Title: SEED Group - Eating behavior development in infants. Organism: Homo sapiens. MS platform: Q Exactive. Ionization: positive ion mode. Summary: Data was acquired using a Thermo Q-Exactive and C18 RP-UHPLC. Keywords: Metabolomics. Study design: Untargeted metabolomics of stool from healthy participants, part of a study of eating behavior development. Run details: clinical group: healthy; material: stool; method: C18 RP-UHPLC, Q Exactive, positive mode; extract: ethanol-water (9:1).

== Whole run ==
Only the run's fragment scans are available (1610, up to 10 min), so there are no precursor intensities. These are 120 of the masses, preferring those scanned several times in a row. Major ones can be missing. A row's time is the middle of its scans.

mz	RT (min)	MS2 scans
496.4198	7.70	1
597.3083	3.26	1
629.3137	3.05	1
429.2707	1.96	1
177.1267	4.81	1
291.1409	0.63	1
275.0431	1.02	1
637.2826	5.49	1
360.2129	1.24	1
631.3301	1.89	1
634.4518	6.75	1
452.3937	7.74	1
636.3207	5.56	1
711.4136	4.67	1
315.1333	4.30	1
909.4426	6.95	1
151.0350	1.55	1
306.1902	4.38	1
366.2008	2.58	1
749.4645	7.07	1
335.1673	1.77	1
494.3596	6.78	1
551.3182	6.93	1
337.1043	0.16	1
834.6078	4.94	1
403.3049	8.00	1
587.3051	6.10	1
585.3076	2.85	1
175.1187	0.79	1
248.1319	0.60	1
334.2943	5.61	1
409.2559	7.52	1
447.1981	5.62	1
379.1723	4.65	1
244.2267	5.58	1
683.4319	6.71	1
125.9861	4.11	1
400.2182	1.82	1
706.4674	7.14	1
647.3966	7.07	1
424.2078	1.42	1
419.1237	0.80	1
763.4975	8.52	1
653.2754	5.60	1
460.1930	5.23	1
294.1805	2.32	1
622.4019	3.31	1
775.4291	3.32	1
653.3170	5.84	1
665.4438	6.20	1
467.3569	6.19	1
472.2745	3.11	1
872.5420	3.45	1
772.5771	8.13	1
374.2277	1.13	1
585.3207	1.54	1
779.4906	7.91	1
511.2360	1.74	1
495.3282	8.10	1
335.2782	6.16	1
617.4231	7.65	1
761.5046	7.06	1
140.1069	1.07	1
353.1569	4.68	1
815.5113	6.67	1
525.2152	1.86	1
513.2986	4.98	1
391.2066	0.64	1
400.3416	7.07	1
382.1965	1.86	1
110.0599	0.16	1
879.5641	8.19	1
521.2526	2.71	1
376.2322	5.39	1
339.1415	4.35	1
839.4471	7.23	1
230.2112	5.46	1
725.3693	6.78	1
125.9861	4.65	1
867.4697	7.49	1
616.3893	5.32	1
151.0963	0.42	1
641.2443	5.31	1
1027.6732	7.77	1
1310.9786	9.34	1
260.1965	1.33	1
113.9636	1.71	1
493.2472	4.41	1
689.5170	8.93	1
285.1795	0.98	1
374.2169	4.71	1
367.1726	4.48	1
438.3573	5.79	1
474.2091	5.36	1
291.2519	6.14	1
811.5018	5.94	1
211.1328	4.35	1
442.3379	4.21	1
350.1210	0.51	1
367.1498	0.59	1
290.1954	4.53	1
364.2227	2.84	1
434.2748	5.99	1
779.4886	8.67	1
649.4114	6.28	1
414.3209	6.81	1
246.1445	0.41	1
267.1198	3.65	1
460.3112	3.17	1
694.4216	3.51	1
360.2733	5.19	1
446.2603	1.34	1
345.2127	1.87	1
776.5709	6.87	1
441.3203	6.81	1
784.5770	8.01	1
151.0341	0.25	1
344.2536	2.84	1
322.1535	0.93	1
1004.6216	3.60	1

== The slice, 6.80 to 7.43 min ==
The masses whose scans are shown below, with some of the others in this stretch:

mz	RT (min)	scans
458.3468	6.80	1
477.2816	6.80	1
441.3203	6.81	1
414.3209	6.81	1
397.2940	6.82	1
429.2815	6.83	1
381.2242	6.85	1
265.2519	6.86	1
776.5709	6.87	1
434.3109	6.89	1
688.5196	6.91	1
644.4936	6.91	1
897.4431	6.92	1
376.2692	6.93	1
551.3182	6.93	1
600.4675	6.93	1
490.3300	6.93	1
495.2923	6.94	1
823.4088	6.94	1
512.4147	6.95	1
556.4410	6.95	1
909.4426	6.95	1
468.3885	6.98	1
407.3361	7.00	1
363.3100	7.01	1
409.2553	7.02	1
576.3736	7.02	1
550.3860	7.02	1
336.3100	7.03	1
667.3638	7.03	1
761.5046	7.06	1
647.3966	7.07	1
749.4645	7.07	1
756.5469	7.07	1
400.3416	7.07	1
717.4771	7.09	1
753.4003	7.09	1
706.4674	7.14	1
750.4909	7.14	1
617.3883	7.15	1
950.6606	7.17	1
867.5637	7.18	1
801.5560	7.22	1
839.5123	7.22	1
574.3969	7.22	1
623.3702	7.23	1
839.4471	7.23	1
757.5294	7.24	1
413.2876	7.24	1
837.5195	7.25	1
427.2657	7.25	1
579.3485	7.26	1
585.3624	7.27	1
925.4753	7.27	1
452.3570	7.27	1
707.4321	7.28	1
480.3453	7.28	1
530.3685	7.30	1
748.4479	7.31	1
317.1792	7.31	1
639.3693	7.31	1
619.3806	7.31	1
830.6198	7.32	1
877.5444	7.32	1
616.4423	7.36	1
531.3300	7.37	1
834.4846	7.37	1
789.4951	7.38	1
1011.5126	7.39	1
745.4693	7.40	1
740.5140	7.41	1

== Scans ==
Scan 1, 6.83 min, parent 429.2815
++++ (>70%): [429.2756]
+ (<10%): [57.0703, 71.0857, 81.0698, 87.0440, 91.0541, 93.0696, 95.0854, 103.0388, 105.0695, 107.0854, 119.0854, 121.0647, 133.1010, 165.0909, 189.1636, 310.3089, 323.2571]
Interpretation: By mass alone: 121.0647 C8H9O+, 119.0854 C9H11+, 107.0854 C8H11+, 105.0695 C8H9+, 103.0388 C4H7O3+, 95.0854 C7H11+, 93.0696 C7H9+, 91.0541 C7H7+, 87.0440 C4H7O2+, 81.0698 C6H9+, 71.0857 C5H11+, 57.0703 C4H9+. Formula candidates: C21H42NaO7+ 0.19. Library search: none.

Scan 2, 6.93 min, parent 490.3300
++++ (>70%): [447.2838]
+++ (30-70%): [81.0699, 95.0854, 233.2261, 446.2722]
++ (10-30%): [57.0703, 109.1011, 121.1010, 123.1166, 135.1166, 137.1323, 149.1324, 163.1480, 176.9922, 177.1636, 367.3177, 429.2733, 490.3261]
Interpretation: By mass alone: 163.1480 C12H19+, 149.1324 C11H17+, 137.1323 C10H17+, 135.1166 C10H15+, 123.1166 C9H15+, 121.1010 C9H13+, 109.1011 C8H13+, 95.0854 C7H11+, 81.0699 C6H9+, 57.0703 C4H9+. No confident formula. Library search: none.

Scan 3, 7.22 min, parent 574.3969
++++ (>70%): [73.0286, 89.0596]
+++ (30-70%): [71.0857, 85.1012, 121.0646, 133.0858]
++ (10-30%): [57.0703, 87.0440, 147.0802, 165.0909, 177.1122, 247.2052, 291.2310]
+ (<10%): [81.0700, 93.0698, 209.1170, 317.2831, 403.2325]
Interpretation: Tentatively CCCCCCCCCc1ccc(OCCOCCOCCOCCOCCOCCOCCC(=O)O)cc1 or a related isomer (C30H52O9, [M+NH4]+).
Possible structures for C30H52O9 [M+NH4]+ (probability): CCCCCCCCCc1ccc(OCCOCCOCCOCCOCCOCCOCCC(=O)O)cc1, p=21%; CCCCCCCCCc1ccc(OCCOCCOCCOCCOCCOCCOCCOC=O)cc1 (in silico), p=5%; other, p=74%
Assigned peaks: 57.0703 = C4H9+; 71.0857 = C5H11+; 73.0286 = C3H5O2+; 81.0700 = C6H9+; 85.1012 = C6H13+; 87.0440 = C4H7O2+; 89.0596 = C4H9O2+; 93.0698 = C7H9+; 121.0646 = C8H9O+; 147.0802 = C10H11O+; 165.0909 = C10H13O2+; 177.1122 = C8H17O4+; 209.1170 = C12H17O3+; 247.2052 = C17H27O+; 291.2310 = C19H31O2+; 317.2831 = C22H37O+; 403.2325 = C20H35O8+

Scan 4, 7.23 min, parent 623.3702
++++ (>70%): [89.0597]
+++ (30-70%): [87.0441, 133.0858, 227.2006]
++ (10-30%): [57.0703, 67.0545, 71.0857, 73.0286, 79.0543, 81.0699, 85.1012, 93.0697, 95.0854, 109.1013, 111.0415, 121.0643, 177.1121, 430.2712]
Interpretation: By mass alone: 109.1013 C8H13+, 95.0854 C7H11+, 93.0697 C7H9+, 89.0597 C4H9O2+, 87.0441 C4H7O2+, 85.1012 C6H13+, 81.0699 C6H9+, 79.0543 C6H7+, 73.0286 C3H5O2+, 71.0857 C5H11+, 67.0545 C5H7+, 57.0703 C4H9+. No confident formula. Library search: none.

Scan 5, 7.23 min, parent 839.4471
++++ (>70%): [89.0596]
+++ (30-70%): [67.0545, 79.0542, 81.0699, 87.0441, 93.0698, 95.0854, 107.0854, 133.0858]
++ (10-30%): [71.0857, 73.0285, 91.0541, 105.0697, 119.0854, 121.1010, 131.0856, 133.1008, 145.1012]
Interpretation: By mass alone: 145.1012 C11H13+, 131.0856 C10H11+, 121.1010 C9H13+, 119.0854 C9H11+, 107.0854 C8H11+, 105.0697 C8H9+, 95.0854 C7H11+, 93.0698 C7H9+, 91.0541 C7H7+, 89.0596 C4H9O2+, 87.0441 C4H7O2+, 81.0699 C6H9+, 79.0542 C6H7+, 73.0285 C3H5O2+, 71.0857 C5H11+, 67.0545 C5H7+. No confident formula. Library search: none.

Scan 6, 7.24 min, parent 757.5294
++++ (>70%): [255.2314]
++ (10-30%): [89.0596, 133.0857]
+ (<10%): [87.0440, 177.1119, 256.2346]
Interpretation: [M+H]+ of C38H76O14; probably CCCCCCCCCCCCCC(=O)OCCOCCOCCOCCOCCOCCOCCOCCOCCOCCOCCOCCO or a near isomer.
Assigned peaks: 89.0596 = C4H9O2+; 255.2314 = C16H31O2+

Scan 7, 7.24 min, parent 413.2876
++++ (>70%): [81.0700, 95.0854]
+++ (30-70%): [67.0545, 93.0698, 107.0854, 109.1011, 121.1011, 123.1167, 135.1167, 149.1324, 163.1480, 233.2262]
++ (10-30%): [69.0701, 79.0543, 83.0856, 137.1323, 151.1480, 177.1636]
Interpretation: Tentative composition C23H41O6+.
Possible structures for C23H40O6 [M+H]+ (probability): 2,4-diacetyloxyheptadec-16-enyl acetate, C=CCCCCCCCCCCCC(CC(COC(C)=O)OC(C)=O)OC(C)=O, p=22%; other, p=78%
Assigned peaks: 67.0545 = C5H7+; 69.0701 = C5H9+; 79.0543 = C6H7+; 81.0700 = C6H9+; 83.0856 = C6H11+; 93.0698 = C7H9+; 95.0854 = C7H11+; 107.0854 = C8H11+; 109.1011 = C8H13+; 121.1011 = C9H13+; 123.1167 = C9H15+; 135.1167 = C10H15+; 137.1323 = C10H17+; 149.1324 = C11H17+; 151.1480 = C11H19+; 163.1480 = C12H19+; 177.1636 = C13H21+; 233.2262 = C17H29+

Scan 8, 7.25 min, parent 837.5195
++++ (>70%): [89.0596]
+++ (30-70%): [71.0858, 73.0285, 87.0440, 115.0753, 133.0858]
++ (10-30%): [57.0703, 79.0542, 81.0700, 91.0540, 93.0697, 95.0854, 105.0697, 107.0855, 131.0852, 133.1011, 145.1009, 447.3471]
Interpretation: Ion C40H78NaO16+, likely [M+Na]+ of C40H78O16; structure open. This ion alone may not settle the call.
Assigned peaks: 57.0703 = C4H9+; 71.0858 = C5H11+; 73.0285 = C3H5O2+; 79.0542 = C6H7+; 81.0700 = C6H9+; 87.0440 = C4H7O2+; 89.0596 = C4H9O2+; 91.0540 = C7H7+; 93.0697 = C7H9+; 95.0854 = C7H11+; 105.0697 = C8H9+; 107.0855 = C8H11+; 115.0753 = C6H11O2+; 131.0852 = C10H11+; 145.1009 = C11H13+; 447.3471 = C28H47O4+

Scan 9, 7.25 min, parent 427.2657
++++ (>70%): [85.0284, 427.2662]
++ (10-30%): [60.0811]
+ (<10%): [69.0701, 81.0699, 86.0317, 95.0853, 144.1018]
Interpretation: Tentative composition C21H40NaO7+.
Assigned peaks: 85.0284 = C4H5O2+; 427.2662 = C21H40NaO7+ (precursor)

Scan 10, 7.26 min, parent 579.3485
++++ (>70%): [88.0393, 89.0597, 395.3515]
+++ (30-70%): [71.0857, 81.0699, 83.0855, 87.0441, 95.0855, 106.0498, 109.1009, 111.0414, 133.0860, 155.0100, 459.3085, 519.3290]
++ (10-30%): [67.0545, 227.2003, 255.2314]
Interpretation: Tentatively CCCCCCCCCc1ccc(OCCOCCOCCOCCOCCOCCOCCC(=O)O)cc1 or a related isomer (C30H52O9, [M+Na]+). This ion alone may not settle the call.
Assigned peaks: 67.0545 = C5H7+; 71.0857 = C5H11+; 81.0699 = C6H9+; 83.0855 = C6H11+; 87.0441 = C4H7O2+; 89.0597 = C4H9O2+; 95.0855 = C7H11+; 109.1009 = C8H13+; 111.0414 = C4H8NaO2+; 227.2003 = C14H27O2+; 255.2314 = C16H31O2+; 395.3515 = C25H47O3+; 519.3290 = C28H48NaO7+ loss of C2H4O2

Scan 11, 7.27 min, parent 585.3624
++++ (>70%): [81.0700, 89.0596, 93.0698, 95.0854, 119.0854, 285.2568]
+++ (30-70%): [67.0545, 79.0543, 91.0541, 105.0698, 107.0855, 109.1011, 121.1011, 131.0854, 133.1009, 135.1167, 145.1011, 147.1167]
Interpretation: Formula candidates: C31H53O10+ 0.82. Assuming C31H53O10+: fragment formulas: 285.2568 C21H33+, 147.1167 C11H15+, 145.1011 C11H13+, 135.1167 C10H15+, 131.0854 C10H11+, 121.1011 C9H13+, 119.0854 C9H11+, 109.1011 C8H13+, 107.0855 C8H11+, 105.0698 C8H9+, 95.0854 C7H11+, 93.0698 C7H9+, 91.0541 C7H7+, 89.0596 C4H9O2+, 81.0700 C6H9+, 79.0543 C6H7+, 67.0545 C5H7+. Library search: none.

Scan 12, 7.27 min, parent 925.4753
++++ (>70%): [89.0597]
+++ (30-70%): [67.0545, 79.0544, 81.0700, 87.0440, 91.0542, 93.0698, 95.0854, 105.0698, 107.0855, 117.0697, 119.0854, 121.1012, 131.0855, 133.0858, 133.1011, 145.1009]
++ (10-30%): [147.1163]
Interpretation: By mass alone: 147.1163 C11H15+, 145.1009 C11H13+, 131.0855 C10H11+, 121.1012 C9H13+, 119.0854 C9H11+, 117.0697 C9H9+, 107.0855 C8H11+, 105.0698 C8H9+, 95.0854 C7H11+, 93.0698 C7H9+, 91.0542 C7H7+, 89.0597 C4H9O2+, 87.0440 C4H7O2+, 81.0700 C6H9+, 79.0544 C6H7+, 67.0545 C5H7+. No confident formula. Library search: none.

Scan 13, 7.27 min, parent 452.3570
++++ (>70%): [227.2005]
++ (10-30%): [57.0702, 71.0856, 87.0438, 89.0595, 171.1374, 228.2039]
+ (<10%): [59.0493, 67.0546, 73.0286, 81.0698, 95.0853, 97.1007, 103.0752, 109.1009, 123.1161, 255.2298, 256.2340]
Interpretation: Ion C23H50NO7+, likely [M+NH4]+ of C23H46O7; structure open. This scan alone may not settle the call.
Possible structures for C23H46O7 [M+NH4]+ (probability): CCCCCCCCCCCC(=O)OCCOCCOCCOCCOCCOC, p=45%; other, p=55%
Assigned peaks: 57.0702 = C4H9+; 59.0493 = C3H7O+; 67.0546 = C5H7+; 71.0856 = C5H11+; 73.0286 = C3H5O2+; 81.0698 = C6H9+; 87.0438 = C4H7O2+; 89.0595 = C4H9O2+; 95.0853 = C7H11+; 97.1007 = C7H13+; 103.0752 = C5H11O2+; 109.1009 = C8H13+; 123.1161 = C9H15+; 171.1374 = C10H19O2+; 227.2005 = C14H27O2+

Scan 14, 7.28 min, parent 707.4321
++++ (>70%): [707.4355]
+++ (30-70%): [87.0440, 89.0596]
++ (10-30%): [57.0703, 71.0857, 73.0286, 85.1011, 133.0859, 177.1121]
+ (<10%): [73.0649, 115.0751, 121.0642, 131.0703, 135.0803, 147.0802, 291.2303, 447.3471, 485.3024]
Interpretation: By mass alone: 135.0803 C9H11O+, 131.0703 C6H11O3+, 115.0751 C6H11O2+, 89.0596 C4H9O2+, 87.0440 C4H7O2+, 85.1011 C6H13+, 73.0649 C4H9O+, 73.0286 C3H5O2+, 71.0857 C5H11+, 57.0703 C4H9+. Formula candidates: C34H63N2O13+ 0.26. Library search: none.

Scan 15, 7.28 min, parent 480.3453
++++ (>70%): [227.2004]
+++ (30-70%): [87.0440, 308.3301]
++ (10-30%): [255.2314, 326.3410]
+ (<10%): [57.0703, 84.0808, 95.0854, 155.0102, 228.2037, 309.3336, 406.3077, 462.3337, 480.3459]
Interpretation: A weak lead: LPE O-19:1, C24H50NO6P, [M+H]+.
Assigned peaks: 84.0808 = C5H10N+; 87.0440 = C4H7O2+; 155.0102 = C3H8O5P+; 227.2004 = C14H27O2+; 255.2314 = C16H31O2+; 308.3301 = C21H42N+; 326.3410 = C21H44NO+; 462.3337 = C24H49NO5P+ loss of H2O; 480.3459 = C24H51NO6P+ (precursor)

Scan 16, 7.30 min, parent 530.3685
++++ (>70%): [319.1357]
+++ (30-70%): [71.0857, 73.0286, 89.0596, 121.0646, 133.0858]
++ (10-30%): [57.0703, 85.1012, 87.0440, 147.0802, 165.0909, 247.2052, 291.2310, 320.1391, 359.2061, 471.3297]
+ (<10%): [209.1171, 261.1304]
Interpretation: Ion formula C28H52NO8+; adduct and structure open.
Assigned peaks: 57.0703 = C4H9+; 71.0857 = C5H11+; 73.0286 = C3H5O2+; 85.1012 = C6H13+; 87.0440 = C4H7O2+; 121.0646 = C8H9O+; 147.0802 = C10H11O+; 165.0909 = C10H13O2+; 209.1171 = C12H17O3+; 247.2052 = C17H27O+; 291.2310 = C19H31O2+; 359.2061 = C18H31O7+; 471.3297 = C26H47O7+ loss of C2H5NO

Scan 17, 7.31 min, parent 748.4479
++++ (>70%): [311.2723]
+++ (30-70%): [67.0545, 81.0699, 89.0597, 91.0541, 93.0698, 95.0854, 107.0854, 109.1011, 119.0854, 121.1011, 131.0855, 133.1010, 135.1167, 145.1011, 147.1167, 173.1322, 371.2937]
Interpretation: By mass alone: 173.1322 C13H17+, 147.1167 C11H15+, 145.1011 C11H13+, 135.1167 C10H15+, 131.0855 C10H11+, 121.1011 C9H13+, 119.0854 C9H11+, 109.1011 C8H13+, 107.0854 C8H11+, 95.0854 C7H11+, 93.0698 C7H9+, 91.0541 C7H7+, 89.0597 C4H9O2+, 81.0699 C6H9+, 67.0545 C5H7+. Formula candidates: C37H66NO14+ 0.34. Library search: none.

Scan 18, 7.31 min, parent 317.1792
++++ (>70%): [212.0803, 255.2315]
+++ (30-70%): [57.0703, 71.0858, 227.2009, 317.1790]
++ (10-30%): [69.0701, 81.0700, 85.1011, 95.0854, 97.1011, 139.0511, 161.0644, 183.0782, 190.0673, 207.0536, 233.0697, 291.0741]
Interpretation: By mass alone: 97.1011 C7H13+, 95.0854 C7H11+, 85.1011 C6H13+, 81.0700 C6H9+, 71.0858 C5H11+, 69.0701 C5H9+, 57.0703 C4H9+. No confident formula. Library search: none.

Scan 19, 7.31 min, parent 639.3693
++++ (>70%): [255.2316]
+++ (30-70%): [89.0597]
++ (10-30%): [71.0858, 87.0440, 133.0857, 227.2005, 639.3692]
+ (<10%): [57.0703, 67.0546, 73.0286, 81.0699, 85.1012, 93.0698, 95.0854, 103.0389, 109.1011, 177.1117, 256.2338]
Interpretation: By mass alone: 109.1011 C8H13+, 103.0389 C4H7O3+, 95.0854 C7H11+, 93.0698 C7H9+, 89.0597 C4H9O2+, 87.0440 C4H7O2+, 85.1012 C6H13+, 81.0699 C6H9+, 73.0286 C3H5O2+, 71.0858 C5H11+, 67.0546 C5H7+, 57.0703 C4H9+. Formula candidates: C32H56NaO11+ 0.19. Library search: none.

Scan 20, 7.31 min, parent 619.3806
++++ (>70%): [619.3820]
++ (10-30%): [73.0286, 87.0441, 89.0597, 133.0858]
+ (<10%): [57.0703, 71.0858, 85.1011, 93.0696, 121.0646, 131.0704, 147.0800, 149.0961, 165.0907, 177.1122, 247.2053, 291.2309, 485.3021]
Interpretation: By mass alone: 149.0961 C10H13O+, 131.0704 C6H11O3+, 121.0646 C8H9O+, 93.0696 C7H9+, 89.0597 C4H9O2+, 87.0441 C4H7O2+, 85.1011 C6H13+, 73.0286 C3H5O2+, 71.0858 C5H11+, 57.0703 C4H9+. Formula candidates: C33H56NaO9+ 0.27; C35H55O9+ 0.08. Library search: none.

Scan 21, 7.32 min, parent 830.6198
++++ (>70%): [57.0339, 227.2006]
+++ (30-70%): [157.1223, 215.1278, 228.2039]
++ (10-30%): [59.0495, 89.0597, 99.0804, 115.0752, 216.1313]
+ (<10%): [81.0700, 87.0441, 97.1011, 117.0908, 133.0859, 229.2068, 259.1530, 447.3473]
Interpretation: By mass alone: 157.1223 C9H17O2+, 117.0908 C6H13O2+, 115.0752 C6H11O2+, 99.0804 C6H11O+, 89.0597 C4H9O2+, 87.0441 C4H7O2+, 81.0700 C6H9+, 59.0495 C3H7O+, 57.0339 C3H5O+. No confident formula. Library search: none.

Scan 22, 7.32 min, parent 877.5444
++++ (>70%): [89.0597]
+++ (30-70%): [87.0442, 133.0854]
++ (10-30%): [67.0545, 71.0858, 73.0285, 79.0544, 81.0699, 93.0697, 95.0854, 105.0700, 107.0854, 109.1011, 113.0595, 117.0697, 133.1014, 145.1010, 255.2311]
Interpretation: Tentative composition C43H82NaO16+. This ion alone may not settle the call.
Assigned peaks: 67.0545 = C5H7+; 71.0858 = C5H11+; 73.0285 = C3H5O2+; 79.0544 = C6H7+; 81.0699 = C6H9+; 87.0442 = C4H7O2+; 89.0597 = C4H9O2+; 93.0697 = C7H9+; 95.0854 = C7H11+; 105.0700 = C8H9+; 107.0854 = C8H11+; 109.1011 = C8H13+; 113.0595 = C6H9O2+; 117.0697 = C9H9+; 145.1010 = C11H13+; 255.2311 = C16H31O2+

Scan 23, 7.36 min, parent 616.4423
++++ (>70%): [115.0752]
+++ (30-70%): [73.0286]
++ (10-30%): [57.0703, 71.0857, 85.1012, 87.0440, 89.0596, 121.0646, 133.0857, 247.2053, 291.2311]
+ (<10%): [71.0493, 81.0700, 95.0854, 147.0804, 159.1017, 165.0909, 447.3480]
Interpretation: Tentative composition C33H62NO9+. This scan alone may not settle the call.
Assigned peaks: 57.0703 = C4H9+; 71.0493 = C4H7O+; 71.0857 = C5H11+; 73.0286 = C3H5O2+; 81.0700 = C6H9+; 85.1012 = C6H13+; 87.0440 = C4H7O2+; 95.0854 = C7H11+; 115.0752 = C6H11O2+; 121.0646 = C8H9O+; 147.0804 = C10H11O+; 159.1017 = C8H15O3+; 165.0909 = C10H13O2+; 247.2053 = C17H27O+; 291.2311 = C19H31O2+

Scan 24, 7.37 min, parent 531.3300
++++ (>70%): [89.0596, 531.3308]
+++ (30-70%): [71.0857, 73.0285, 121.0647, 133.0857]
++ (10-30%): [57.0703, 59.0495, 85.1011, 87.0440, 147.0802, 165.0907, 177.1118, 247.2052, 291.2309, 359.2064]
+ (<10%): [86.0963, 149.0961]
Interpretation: By mass alone: 149.0961 C10H13O+, 121.0647 C8H9O+, 89.0596 C4H9O2+, 87.0440 C4H7O2+, 86.0963 C5H12N+, 85.1011 C6H13+, 73.0285 C3H5O2+, 71.0857 C5H11+, 59.0495 C3H7O+, 57.0703 C4H9+. No confident formula. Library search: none.

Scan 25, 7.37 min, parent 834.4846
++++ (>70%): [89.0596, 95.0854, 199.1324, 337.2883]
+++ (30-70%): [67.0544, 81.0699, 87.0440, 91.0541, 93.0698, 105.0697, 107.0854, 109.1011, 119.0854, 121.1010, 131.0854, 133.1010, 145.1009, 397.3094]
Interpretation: By mass alone: 145.1009 C11H13+, 131.0854 C10H11+, 121.1010 C9H13+, 119.0854 C9H11+, 109.1011 C8H13+, 107.0854 C8H11+, 105.0697 C8H9+, 95.0854 C7H11+, 93.0698 C7H9+, 91.0541 C7H7+, 89.0596 C4H9O2+, 87.0440 C4H7O2+, 81.0699 C6H9+, 67.0544 C5H7+. No confident formula. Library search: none.

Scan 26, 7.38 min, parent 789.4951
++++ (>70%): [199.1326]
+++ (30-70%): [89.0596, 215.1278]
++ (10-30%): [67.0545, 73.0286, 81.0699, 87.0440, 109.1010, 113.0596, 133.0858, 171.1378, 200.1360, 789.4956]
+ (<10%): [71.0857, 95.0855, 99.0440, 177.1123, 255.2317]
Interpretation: Ion C39H74NaO14+, likely [M+Na]+ of C39H74O14; structure open. This ion alone may not settle the call.
Assigned peaks: 67.0545 = C5H7+; 71.0857 = C5H11+; 73.0286 = C3H5O2+; 81.0699 = C6H9+; 87.0440 = C4H7O2+; 89.0596 = C4H9O2+; 95.0855 = C7H11+; 99.0440 = C5H7O2+; 109.1010 = C8H13+; 113.0596 = C6H9O2+; 171.1378 = C10H19O2+; 177.1123 = C8H17O4+; 199.1326 = C11H19O3+; 215.1278 = C11H19O4+; 255.2317 = C16H31O2+; 789.4956 = C39H74NaO14+ (precursor)

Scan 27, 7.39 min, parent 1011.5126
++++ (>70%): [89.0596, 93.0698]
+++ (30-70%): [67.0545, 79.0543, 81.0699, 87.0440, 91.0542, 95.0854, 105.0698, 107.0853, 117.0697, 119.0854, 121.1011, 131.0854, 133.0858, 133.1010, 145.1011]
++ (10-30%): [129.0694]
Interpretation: Tentative composition C49H80NaO20+. This ion alone may not settle the call.
Assigned peaks: 67.0545 = C5H7+; 79.0543 = C6H7+; 81.0699 = C6H9+; 87.0440 = C4H7O2+; 89.0596 = C4H9O2+; 91.0542 = C7H7+; 93.0698 = C7H9+; 95.0854 = C7H11+; 105.0698 = C8H9+; 107.0853 = C8H11+; 117.0697 = C9H9+; 119.0854 = C9H11+; 121.1011 = C9H13+; 129.0694 = C10H9+; 131.0854 = C10H11+; 145.1011 = C11H13+

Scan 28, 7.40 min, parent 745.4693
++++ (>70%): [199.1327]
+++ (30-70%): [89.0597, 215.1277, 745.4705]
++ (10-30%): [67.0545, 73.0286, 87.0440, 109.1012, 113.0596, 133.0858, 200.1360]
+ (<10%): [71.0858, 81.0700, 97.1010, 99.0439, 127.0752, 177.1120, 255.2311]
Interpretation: Ion C37H70NaO13+, likely [M+Na]+ of C37H70O13; structure open. This ion alone may not settle the call.
Assigned peaks: 67.0545 = C5H7+; 71.0858 = C5H11+; 73.0286 = C3H5O2+; 81.0700 = C6H9+; 87.0440 = C4H7O2+; 89.0597 = C4H9O2+; 97.1010 = C7H13+; 99.0439 = C5H7O2+; 109.1012 = C8H13+; 113.0596 = C6H9O2+; 127.0752 = C7H11O2+; 177.1120 = C8H17O4+; 199.1327 = C11H19O3+; 215.1277 = C11H19O4+; 255.2311 = C16H31O2+; 745.4705 = C37H70NaO13+ (precursor)

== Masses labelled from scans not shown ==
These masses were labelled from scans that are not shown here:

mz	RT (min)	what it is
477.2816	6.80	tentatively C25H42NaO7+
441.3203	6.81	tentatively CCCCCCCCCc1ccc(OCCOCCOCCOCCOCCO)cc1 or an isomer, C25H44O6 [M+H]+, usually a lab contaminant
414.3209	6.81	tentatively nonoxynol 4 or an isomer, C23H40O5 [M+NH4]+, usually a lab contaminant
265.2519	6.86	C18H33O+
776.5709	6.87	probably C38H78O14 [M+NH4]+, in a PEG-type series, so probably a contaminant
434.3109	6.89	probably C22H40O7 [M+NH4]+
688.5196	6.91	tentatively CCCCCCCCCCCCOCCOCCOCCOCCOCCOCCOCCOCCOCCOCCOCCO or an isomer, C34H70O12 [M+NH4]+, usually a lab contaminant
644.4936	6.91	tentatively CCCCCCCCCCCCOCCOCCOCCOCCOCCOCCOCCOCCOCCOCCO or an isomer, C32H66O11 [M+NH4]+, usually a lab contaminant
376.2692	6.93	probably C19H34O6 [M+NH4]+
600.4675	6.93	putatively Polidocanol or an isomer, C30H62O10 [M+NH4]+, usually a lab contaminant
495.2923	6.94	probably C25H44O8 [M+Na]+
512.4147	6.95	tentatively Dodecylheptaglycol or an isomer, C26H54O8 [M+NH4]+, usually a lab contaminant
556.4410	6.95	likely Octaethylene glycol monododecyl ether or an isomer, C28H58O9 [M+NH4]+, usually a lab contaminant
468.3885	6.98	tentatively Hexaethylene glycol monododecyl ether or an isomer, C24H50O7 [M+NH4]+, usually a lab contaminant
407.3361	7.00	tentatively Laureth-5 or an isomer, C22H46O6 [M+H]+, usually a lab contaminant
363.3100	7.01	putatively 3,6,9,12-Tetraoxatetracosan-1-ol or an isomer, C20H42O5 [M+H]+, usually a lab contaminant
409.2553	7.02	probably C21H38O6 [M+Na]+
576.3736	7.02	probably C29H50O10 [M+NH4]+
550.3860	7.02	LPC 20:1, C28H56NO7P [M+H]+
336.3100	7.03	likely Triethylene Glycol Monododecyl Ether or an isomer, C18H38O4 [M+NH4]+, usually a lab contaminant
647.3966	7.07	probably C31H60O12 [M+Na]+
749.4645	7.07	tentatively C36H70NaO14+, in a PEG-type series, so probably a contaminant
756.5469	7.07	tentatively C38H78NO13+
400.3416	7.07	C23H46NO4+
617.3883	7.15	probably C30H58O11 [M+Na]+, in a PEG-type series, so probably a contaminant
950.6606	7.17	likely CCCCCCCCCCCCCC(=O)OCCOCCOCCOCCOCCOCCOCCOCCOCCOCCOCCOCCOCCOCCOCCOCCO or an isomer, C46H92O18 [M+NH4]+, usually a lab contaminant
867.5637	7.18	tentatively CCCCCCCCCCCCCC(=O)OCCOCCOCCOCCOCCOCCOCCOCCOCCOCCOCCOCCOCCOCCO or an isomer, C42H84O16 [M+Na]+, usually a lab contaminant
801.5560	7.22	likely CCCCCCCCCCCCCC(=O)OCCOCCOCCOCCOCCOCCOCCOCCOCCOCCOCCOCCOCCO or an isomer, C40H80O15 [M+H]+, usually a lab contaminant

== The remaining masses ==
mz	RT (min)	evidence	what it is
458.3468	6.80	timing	probably [M+NH4]+ of the molecule that gives 441.3203 (tentatively CCCCCCCCCc1ccc(OCCOCCOCCOCCOCCO)cc1 or an isomer), usually a lab contaminant
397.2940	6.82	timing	probably [M+H]+ of the molecule that gives 414.3209 (tentatively nonoxynol 4 or an isomer), usually a lab contaminant
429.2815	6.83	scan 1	no label
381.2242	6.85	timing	probably [M+Na]+ of the molecule that gives 376.2692 (C19H34O6)
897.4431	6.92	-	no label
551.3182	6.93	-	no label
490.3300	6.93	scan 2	no label
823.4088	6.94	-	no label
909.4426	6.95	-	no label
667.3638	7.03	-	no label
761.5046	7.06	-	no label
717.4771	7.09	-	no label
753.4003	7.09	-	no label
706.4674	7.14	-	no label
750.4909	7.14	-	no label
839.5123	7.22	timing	probably [M+K]+ of the molecule that gives 801.5560 (C40H80O15), usually a lab contaminant
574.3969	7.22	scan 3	tentatively CCCCCCCCCc1ccc(OCCOCCOCCOCCOCCOCCOCCC(=O)O)cc1 or an isomer, C30H52O9 [M+NH4]+, usually a lab contaminant
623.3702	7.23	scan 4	no label
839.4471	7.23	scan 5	no label
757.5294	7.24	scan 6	likely CCCCCCCCCCCCCC(=O)OCCOCCOCCOCCOCCOCCOCCOCCOCCOCCOCCOCCO or an isomer, C38H76O14 [M+H]+, usually a lab contaminant
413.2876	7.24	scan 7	tentatively C23H41O6+
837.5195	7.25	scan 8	probably C40H78O16 [M+Na]+, in a PEG-type series, so probably a contaminant
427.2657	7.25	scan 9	tentatively C21H40NaO7+
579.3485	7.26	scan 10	tentatively CCCCCCCCCc1ccc(OCCOCCOCCOCCOCCOCCOCCC(=O)O)cc1 or an isomer, C30H52O9 [M+Na]+, usually a lab contaminant
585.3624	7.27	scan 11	no label
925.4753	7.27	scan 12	no label
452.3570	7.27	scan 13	probably C23H46O7 [M+NH4]+
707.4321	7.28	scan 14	no label
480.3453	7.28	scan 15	tentatively LPE O-19:1, C24H50NO6P [M+H]+
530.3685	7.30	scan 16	C28H52NO8+
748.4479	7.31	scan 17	no label
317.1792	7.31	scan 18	no label
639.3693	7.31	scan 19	no label
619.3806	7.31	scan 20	no label
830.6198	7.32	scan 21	no label
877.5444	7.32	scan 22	tentatively C43H82NaO16+
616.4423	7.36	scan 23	tentatively C33H62NO9+
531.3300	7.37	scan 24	no label
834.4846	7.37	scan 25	no label
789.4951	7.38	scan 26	probably C39H74O14 [M+Na]+
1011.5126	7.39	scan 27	tentatively C49H80NaO20+
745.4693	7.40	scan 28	probably C37H70O13 [M+Na]+
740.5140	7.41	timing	probably [M+NH4]+ of the molecule that gives 745.4693 (C37H70O13)

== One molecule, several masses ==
- At 6.81 min, 2 masses probably come from one molecule, tentatively CCCCCCCCCc1ccc(OCCOCCOCCOCCOCCO)cc1 or an isomer (C25H44O6), usually a lab contaminant: 441.3203 [M+H]+ and 458.3468 [M+NH4]+.
- At 6.81 min, 2 masses probably come from one molecule, tentatively nonoxynol 4 or an isomer (C23H40O5), usually a lab contaminant: 414.3209 [M+NH4]+ and 397.2940 [M+H]+.
- At 6.93 min, 2 masses probably come from one molecule, C19H34O6: 376.2692 [M+NH4]+ and 381.2242 [M+Na]+.
- At 7.22 min, 2 masses probably come from one molecule, likely CCCCCCCCCCCCCC(=O)OCCOCCOCCOCCOCCOCCOCCOCCOCCOCCOCCOCCOCCO or an isomer (C40H80O15), usually a lab contaminant: 801.5560 [M+H]+ and 839.5123 [M+K]+.
- At 7.40 min, 2 masses probably come from one molecule, C37H70O13: 745.4693 [M+Na]+ and 740.5140 [M+NH4]+.